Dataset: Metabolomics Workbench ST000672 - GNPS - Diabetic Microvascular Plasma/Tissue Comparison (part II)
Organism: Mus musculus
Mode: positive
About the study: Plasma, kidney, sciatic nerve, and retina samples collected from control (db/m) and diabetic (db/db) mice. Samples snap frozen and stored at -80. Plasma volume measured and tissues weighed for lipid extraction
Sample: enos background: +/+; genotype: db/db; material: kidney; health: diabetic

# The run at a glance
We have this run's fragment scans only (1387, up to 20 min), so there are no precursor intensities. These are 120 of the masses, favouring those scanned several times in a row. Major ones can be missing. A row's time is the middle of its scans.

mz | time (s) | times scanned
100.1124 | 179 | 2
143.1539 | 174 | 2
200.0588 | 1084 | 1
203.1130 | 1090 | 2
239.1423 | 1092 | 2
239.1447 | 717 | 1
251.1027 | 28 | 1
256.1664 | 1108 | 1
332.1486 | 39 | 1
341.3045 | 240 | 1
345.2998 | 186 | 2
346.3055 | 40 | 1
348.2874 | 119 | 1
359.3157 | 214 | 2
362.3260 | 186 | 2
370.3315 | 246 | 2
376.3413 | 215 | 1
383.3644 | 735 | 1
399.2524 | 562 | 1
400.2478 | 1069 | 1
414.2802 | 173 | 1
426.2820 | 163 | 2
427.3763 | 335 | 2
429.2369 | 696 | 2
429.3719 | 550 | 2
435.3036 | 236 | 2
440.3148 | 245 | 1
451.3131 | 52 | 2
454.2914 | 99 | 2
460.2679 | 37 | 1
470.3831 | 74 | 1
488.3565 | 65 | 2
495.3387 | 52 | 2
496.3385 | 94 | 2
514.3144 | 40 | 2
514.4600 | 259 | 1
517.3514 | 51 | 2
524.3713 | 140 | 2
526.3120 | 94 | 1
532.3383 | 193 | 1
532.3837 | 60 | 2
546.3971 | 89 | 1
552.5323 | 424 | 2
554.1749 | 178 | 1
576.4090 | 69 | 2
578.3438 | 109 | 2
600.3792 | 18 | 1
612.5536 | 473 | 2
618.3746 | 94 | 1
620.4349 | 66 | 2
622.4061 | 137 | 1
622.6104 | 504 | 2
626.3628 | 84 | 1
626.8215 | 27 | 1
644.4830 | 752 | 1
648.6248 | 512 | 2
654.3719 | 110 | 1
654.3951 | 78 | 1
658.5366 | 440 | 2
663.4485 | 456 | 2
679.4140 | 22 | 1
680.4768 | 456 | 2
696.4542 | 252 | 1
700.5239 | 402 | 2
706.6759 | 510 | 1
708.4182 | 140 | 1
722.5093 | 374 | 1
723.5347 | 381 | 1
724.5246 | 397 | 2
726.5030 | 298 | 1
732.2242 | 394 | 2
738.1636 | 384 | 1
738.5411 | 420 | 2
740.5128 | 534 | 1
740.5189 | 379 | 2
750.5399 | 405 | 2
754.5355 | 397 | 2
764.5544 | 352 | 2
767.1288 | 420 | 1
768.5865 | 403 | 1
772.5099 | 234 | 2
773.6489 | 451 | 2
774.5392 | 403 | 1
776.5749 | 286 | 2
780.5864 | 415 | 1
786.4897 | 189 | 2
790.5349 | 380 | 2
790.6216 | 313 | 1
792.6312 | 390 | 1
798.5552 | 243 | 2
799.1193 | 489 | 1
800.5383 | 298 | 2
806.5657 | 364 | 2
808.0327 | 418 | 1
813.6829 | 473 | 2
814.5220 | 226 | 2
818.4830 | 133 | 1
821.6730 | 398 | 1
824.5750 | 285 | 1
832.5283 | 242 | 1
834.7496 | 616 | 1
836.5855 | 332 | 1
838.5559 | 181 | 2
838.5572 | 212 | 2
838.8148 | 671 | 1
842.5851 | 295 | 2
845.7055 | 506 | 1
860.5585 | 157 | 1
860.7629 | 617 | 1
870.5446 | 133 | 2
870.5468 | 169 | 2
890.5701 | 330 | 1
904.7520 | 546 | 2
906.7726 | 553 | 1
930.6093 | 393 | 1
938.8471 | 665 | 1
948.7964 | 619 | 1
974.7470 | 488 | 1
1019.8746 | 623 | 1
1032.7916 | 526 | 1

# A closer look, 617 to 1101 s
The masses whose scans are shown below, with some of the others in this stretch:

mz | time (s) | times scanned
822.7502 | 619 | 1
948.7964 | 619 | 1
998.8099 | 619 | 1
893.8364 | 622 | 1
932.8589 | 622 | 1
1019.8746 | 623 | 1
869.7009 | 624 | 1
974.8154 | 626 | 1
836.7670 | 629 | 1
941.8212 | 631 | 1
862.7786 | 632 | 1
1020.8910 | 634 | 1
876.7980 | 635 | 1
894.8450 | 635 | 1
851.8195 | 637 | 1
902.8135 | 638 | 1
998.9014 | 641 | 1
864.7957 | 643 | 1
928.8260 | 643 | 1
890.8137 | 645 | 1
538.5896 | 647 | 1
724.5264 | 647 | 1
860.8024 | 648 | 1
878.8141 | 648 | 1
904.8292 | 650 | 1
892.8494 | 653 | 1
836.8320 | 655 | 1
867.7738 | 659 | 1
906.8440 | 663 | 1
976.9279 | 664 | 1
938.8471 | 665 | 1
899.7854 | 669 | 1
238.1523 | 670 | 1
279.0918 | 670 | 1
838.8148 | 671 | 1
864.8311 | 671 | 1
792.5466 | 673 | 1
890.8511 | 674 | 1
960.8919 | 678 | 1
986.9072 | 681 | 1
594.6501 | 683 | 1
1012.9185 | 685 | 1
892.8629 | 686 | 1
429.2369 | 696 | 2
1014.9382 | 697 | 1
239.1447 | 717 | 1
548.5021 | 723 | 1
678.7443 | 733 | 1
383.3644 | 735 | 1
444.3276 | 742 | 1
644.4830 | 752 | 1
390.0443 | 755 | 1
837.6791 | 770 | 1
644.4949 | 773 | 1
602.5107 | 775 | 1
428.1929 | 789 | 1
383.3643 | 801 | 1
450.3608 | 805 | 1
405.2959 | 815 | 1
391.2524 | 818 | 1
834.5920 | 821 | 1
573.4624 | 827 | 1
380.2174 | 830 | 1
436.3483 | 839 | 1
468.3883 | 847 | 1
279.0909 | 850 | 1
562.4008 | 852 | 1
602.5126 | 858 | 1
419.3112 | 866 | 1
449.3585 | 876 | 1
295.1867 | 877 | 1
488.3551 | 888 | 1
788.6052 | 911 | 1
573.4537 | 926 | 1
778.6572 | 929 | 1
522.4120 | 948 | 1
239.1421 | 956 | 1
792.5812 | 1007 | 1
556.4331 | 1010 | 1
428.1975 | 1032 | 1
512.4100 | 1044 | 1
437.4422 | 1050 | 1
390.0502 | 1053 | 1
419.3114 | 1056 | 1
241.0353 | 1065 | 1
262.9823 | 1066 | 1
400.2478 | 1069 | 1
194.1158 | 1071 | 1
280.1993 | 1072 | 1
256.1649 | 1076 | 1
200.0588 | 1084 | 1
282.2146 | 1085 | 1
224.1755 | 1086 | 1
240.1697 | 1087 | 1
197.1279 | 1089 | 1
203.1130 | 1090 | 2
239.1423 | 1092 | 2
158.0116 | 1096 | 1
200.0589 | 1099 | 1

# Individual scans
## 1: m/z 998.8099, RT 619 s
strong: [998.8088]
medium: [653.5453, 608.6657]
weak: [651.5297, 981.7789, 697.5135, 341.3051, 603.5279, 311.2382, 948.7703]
Tentative composition C63H109NNaO6+. This ion alone may not settle the call.
Peak formulas, by exact mass: 311.2382 C22H31O+; 341.3051 C21H41O3+; 651.5297 C41H72NaO4+; 653.5453 C41H74NaO4+; 697.5135 C45H70NaO4+; 998.8088 C63H109NNaO6+ (precursor)

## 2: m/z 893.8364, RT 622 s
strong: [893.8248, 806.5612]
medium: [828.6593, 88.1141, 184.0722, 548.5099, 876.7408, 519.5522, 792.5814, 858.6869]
Tentative composition C56H110NO6+. What was isolated is the M+1 isotope of that ion.

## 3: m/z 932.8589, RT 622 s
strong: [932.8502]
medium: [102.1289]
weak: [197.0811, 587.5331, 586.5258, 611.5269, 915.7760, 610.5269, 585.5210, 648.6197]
Low-mass fragments fit 102.1289 C6H16N+.

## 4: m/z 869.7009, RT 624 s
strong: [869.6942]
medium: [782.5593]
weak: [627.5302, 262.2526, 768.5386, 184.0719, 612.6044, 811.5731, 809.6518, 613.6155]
Tentative composition C53H98KO6+. This ion alone may not settle the call.

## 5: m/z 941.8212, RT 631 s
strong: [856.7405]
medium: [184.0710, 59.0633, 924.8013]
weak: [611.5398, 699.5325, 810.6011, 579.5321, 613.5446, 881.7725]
Tentative composition C59H109N2O6+. This ion alone may not settle the call.
Peak formulas, by exact mass: 579.5321 C37H71O4+; 856.7405 C54H98NO6+ (loss of C5H11N); 881.7725 C56H101N2O5+ (loss of C3H8O); 924.8013 C59H106NO6+ (loss of NH3)

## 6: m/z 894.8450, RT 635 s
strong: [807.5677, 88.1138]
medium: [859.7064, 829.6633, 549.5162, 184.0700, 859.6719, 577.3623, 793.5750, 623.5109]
Tentative composition C56H112NO6+.

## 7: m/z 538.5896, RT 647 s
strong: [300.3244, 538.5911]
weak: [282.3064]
Composition C36H76NO+; not identified further. Likely class: Organonitrogen compounds. This scan alone may not settle the call.
Peak formulas, by exact mass: 300.3244 C19H42NO+; 538.5911 C36H76NO+ (precursor)

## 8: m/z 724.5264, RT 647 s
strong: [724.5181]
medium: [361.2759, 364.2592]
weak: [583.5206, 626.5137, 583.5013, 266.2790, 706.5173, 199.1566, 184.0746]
Neutral losses: H2O to 706.5173. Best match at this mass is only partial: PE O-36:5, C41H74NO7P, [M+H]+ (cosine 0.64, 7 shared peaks). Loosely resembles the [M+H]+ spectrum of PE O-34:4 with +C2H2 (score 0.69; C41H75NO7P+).

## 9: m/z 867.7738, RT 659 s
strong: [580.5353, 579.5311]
Composition C55H104NaO5+; not identified further. This ion alone may not settle the call.

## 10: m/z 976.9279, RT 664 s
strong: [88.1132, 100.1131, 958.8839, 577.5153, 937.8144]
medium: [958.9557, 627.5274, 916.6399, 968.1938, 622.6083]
Tentative composition C62H122NO6+. This scan alone may not settle the call.

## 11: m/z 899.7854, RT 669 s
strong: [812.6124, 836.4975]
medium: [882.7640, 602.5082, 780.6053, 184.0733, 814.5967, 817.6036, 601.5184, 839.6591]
Tentative composition C57H104NO6+. What was isolated is the M+1 isotope of that ion.

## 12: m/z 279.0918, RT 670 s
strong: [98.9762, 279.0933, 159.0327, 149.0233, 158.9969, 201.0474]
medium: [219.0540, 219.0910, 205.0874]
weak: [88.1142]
Composition C18H16OP+; not identified further. Some main peaks are unassigned, so the spectrum may be mixed.

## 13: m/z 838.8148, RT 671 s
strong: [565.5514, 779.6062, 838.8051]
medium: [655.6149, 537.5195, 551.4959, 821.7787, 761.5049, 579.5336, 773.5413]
Composition C53H108NO5+; not identified further. This scan alone may not settle the call.

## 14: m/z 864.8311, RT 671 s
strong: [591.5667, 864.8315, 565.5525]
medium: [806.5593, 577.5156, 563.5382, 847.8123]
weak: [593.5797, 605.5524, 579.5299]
Tentative composition C55H110NO5+. This scan alone may not settle the call.

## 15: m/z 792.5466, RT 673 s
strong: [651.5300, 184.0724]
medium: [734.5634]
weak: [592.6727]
Tentative composition C45H79NO8P+. Likely class: Glycerophospholipids.
Peak formulas, by exact mass: 734.5634 C44H79O6P+•

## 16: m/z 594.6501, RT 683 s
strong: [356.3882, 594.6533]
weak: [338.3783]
Tentative composition C40H84NO+.
Peak formulas, by exact mass: 356.3882 C23H50NO+; 594.6533 C40H84NO+ (precursor)

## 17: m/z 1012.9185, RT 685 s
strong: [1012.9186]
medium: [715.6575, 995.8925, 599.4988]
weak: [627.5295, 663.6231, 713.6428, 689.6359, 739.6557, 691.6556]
Composition C65H122NO6+; not identified further.

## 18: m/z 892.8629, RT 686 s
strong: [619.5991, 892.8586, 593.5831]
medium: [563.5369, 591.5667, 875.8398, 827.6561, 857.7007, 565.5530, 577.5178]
Neutral losses: NH3 to 875.8398.

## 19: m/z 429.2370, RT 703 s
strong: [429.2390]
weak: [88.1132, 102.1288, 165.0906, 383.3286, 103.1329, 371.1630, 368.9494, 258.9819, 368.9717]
Low-mass fragments fit 102.1288 C6H16N+, 88.1132 C5H14N+. Formula candidates: C24H33N2O5+ 0.09.

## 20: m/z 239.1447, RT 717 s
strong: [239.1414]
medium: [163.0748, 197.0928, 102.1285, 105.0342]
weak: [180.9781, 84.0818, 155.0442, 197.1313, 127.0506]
Low-mass fragments fit 102.1285 C6H16N+.

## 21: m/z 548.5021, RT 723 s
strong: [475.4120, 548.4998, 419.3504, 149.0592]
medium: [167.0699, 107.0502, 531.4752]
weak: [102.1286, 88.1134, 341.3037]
[M+NH4]+ of C35H62O3; probably Irganox 1076, CCCCCCCCCCCCCCCCCCOC(=O)CCc1cc(C(C)(C)C)c(O)c(C(C)(C)C)c1 or a near isomer. Likely class: Fatty Acyls.
Structure candidates for C35H62O3 [M+NH4]+, most likely first: Irganox 1076, CCCCCCCCCCCCCCCCCCOC(=O)CCc1cc(C(C)(C)C)c(O)c(C(C)(C)C)c1 (0.38); octadecyl 3-(2,3-ditert-butyl-4-hydroxyphenyl)propanoate, CCCCCCCCCCCCCCCCCCOC(=O)CCc1ccc(O)c(C(C)(C)C)c1C(C)(C)C (0.03); not listed (0.59)
Peak formulas, by exact mass: 107.0502 C7H7O+; 149.0592 C9H9O2+; 167.0699 C9H11O3+; 341.3037 C21H41O3+; 419.3504 C27H47O3+ (loss of C8H19N); 475.4120 C31H55O3+ (loss of C4H11N); 531.4752 C35H63O3+ (loss of NH3); 548.4998 C35H66NO3+ (precursor)

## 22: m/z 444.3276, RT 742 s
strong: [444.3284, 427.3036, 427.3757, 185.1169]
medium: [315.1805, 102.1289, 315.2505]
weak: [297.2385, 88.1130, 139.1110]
Neutral losses: NH3 to 427.3036. Low-mass fragments fit 102.1289 C6H16N+, 88.1130 C5H14N+.

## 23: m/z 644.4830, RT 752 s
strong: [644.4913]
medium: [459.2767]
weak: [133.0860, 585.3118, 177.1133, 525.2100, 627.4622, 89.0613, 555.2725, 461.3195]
Neutral losses: NH3 to 627.4622. Formula candidates: C39H66NO6+ 0.09.

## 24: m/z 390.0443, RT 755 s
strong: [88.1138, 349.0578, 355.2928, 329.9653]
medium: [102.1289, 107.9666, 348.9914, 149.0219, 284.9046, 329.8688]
Low-mass fragments fit 102.1289 C6H16N+.

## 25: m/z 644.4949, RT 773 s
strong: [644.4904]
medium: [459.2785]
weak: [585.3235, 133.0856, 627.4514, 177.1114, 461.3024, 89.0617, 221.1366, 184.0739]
Likely formula C32H66O11 ([M+NH4]+, ion C32H70NO11+). Likely class: Organooxygen compounds.
Structure candidates for C32H66O11 [M+NH4]+, most likely first: CCCCCCCCCCCCOCCOCCOCCOCCOCCOCCOCCOCCOCCOCCO (0.18); CCCCCCCCCCC(C)OCCOCCOCCOCCOCCOCCOCCOCCOCCOCCO (in silico) (0.03); not listed (0.79)
Peak formulas, by exact mass: 133.0856 C6H13O3+; 177.1114 C8H17O4+; 459.2785 C20H43O11+ (loss of C12H27N); 644.4904 C32H70NO11+ (precursor)

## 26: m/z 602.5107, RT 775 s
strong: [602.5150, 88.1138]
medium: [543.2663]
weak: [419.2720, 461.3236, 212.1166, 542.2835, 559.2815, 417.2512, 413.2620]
Tentative composition C38H68NO4+.

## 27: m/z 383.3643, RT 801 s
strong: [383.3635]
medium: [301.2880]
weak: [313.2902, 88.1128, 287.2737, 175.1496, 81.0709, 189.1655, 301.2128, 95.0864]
Low-mass fragments fit 95.0864 C7H11+, 88.1128 C5H14N+, 81.0709 C6H9+.

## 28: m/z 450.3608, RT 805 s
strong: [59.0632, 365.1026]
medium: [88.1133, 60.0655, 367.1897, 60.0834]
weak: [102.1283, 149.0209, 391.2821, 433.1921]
Low-mass fragments fit 102.1283 C6H16N+, 88.1133 C5H14N+.

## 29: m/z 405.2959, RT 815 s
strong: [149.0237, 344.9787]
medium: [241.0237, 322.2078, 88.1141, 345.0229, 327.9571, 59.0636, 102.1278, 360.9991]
Low-mass fragments fit 102.1278 C6H16N+.

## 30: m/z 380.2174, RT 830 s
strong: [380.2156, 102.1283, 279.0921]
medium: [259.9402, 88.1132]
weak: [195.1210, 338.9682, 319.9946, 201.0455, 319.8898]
Low-mass fragments fit 102.1283 C6H16N+, 88.1132 C5H14N+.

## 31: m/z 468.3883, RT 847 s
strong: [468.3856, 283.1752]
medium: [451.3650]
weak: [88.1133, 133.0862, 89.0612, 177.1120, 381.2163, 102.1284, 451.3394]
Neutral losses: NH3 to 451.3650. Low-mass fragments fit 102.1284 C6H16N+, 88.1133 C5H14N+.

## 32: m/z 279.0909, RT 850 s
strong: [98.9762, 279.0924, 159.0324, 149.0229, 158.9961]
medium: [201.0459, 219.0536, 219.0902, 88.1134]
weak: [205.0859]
Reads as metal adduct ion.

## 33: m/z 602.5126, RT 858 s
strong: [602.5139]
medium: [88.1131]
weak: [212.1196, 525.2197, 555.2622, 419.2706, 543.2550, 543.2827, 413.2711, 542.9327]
Low-mass fragments fit 88.1131 C5H14N+. Formula candidates: C38H68NO4+ 0.19.

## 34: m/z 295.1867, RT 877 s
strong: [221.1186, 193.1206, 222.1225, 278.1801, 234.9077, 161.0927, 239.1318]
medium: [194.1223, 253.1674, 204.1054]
Unassigned.

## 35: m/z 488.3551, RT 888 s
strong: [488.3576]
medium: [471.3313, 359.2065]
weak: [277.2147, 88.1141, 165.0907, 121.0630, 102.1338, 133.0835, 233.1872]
Tentative composition C26H50NO7+. This spectrum alone may not be enough to confirm it.
Structure candidates for C26H46O7 [M+NH4]+, most likely first: CC(C)(C)CC(C)(C)c1ccc(OCCOCCOCCOCCOCCOCCO)cc1 (0.40); not listed (0.60)
Peak formulas, by exact mass: 165.0907 C10H13O2+; 359.2065 C18H31O7+ (loss of C8H19N); 471.3313 C26H47O7+ (loss of NH3); 488.3576 C26H50NO7+ (precursor)

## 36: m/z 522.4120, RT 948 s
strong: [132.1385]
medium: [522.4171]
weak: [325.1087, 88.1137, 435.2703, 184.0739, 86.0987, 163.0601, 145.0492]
Low-mass fragments fit 132.1385 C7H18NO+. Formula candidates: C31H56NO5+ 0.51.

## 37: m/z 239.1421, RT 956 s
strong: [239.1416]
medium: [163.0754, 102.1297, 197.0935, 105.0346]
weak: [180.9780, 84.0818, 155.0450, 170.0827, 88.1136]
Low-mass fragments fit 84.0818 C5H10N+. Often a marker: 84.0818 (lysine or pipecolate immonium); isomers are possible.

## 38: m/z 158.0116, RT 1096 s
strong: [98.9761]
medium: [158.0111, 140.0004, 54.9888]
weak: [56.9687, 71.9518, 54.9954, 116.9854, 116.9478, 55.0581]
Reads as inorganic or metal-containing ion.

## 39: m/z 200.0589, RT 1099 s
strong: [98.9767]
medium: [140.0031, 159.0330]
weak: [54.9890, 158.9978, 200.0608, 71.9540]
Reads as calcium adduct ion (CaC7H14NO3+).

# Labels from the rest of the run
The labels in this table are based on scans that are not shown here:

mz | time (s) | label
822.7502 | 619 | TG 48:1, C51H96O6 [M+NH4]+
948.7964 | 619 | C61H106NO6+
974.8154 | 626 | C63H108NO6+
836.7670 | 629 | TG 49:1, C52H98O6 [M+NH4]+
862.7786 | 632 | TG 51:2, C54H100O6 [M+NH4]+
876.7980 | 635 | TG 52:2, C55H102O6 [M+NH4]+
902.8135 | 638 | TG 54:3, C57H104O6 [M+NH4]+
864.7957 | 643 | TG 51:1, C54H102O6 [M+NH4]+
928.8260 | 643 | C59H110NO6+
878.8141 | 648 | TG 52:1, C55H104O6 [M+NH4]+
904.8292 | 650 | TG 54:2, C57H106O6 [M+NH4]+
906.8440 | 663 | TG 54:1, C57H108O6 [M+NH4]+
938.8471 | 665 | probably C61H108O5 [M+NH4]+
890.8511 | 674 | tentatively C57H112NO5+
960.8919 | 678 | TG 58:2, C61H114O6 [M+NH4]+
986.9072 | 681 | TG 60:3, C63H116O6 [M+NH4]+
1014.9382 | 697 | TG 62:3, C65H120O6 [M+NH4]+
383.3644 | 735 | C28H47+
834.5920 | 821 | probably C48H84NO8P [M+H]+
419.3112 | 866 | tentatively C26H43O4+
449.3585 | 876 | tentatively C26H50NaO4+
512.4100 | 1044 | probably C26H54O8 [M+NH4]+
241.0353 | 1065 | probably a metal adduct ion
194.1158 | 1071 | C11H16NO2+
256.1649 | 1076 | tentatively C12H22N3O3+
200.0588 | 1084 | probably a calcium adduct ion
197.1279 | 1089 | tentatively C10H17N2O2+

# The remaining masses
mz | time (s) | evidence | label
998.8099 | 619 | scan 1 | tentatively C63H109NNaO6+
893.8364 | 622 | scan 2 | perhaps an isotope peak of C56H110NO6+
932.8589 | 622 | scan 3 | unknown
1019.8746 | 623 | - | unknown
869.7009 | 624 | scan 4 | tentatively C53H98KO6+
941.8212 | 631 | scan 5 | tentatively C59H109N2O6+
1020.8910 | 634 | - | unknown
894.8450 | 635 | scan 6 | tentatively C56H112NO6+
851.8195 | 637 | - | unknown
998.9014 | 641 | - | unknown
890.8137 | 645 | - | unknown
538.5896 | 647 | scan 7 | probably C36H76NO+
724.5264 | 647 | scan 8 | unknown
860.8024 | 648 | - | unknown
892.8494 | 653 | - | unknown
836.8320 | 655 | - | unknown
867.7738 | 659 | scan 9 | probably C55H104NaO5+
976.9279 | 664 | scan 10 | tentatively C62H122NO6+
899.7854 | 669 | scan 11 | perhaps an isotope peak of C57H104NO6+
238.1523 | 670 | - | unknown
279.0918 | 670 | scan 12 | probably C18H16OP+ (the spectrum may be mixed)
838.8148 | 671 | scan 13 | probably C53H108NO5+
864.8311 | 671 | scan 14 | tentatively C55H110NO5+
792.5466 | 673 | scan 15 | tentatively C45H79NO8P+
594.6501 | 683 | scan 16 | tentatively C40H84NO+
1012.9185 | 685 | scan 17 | probably C65H122NO6+
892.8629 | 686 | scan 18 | unknown
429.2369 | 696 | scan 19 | unknown
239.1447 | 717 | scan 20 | unknown
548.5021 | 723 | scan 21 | likely Irganox 1076 or an isomer, C35H62O3 [M+NH4]+, usually a lab contaminant
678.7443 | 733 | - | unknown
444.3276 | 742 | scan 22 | unknown
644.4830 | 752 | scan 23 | unknown
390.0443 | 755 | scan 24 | unknown
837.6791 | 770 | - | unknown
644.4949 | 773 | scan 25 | probably C32H66O11 [M+NH4]+
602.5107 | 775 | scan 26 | tentatively C38H68NO4+
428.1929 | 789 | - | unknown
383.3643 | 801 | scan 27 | unknown
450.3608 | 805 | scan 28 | unknown
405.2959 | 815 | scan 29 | unknown
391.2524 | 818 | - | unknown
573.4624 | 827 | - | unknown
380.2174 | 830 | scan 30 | unknown
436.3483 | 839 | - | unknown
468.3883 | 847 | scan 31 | unknown
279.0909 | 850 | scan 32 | probably a metal adduct ion
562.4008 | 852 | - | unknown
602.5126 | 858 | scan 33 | unknown
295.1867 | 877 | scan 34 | unknown
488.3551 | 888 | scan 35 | tentatively C26H50NO7+
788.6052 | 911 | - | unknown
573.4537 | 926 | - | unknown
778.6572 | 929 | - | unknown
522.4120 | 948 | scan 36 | unknown
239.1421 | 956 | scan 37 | unknown
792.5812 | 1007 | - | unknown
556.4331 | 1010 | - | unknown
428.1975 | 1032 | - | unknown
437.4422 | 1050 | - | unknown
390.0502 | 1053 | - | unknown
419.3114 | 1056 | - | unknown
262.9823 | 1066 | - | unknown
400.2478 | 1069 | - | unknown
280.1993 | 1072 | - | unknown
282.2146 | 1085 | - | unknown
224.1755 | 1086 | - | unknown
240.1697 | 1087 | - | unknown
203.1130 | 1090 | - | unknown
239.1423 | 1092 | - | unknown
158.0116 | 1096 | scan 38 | probably an inorganic or metal-containing ion
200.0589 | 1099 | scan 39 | probably a calcium adduct ion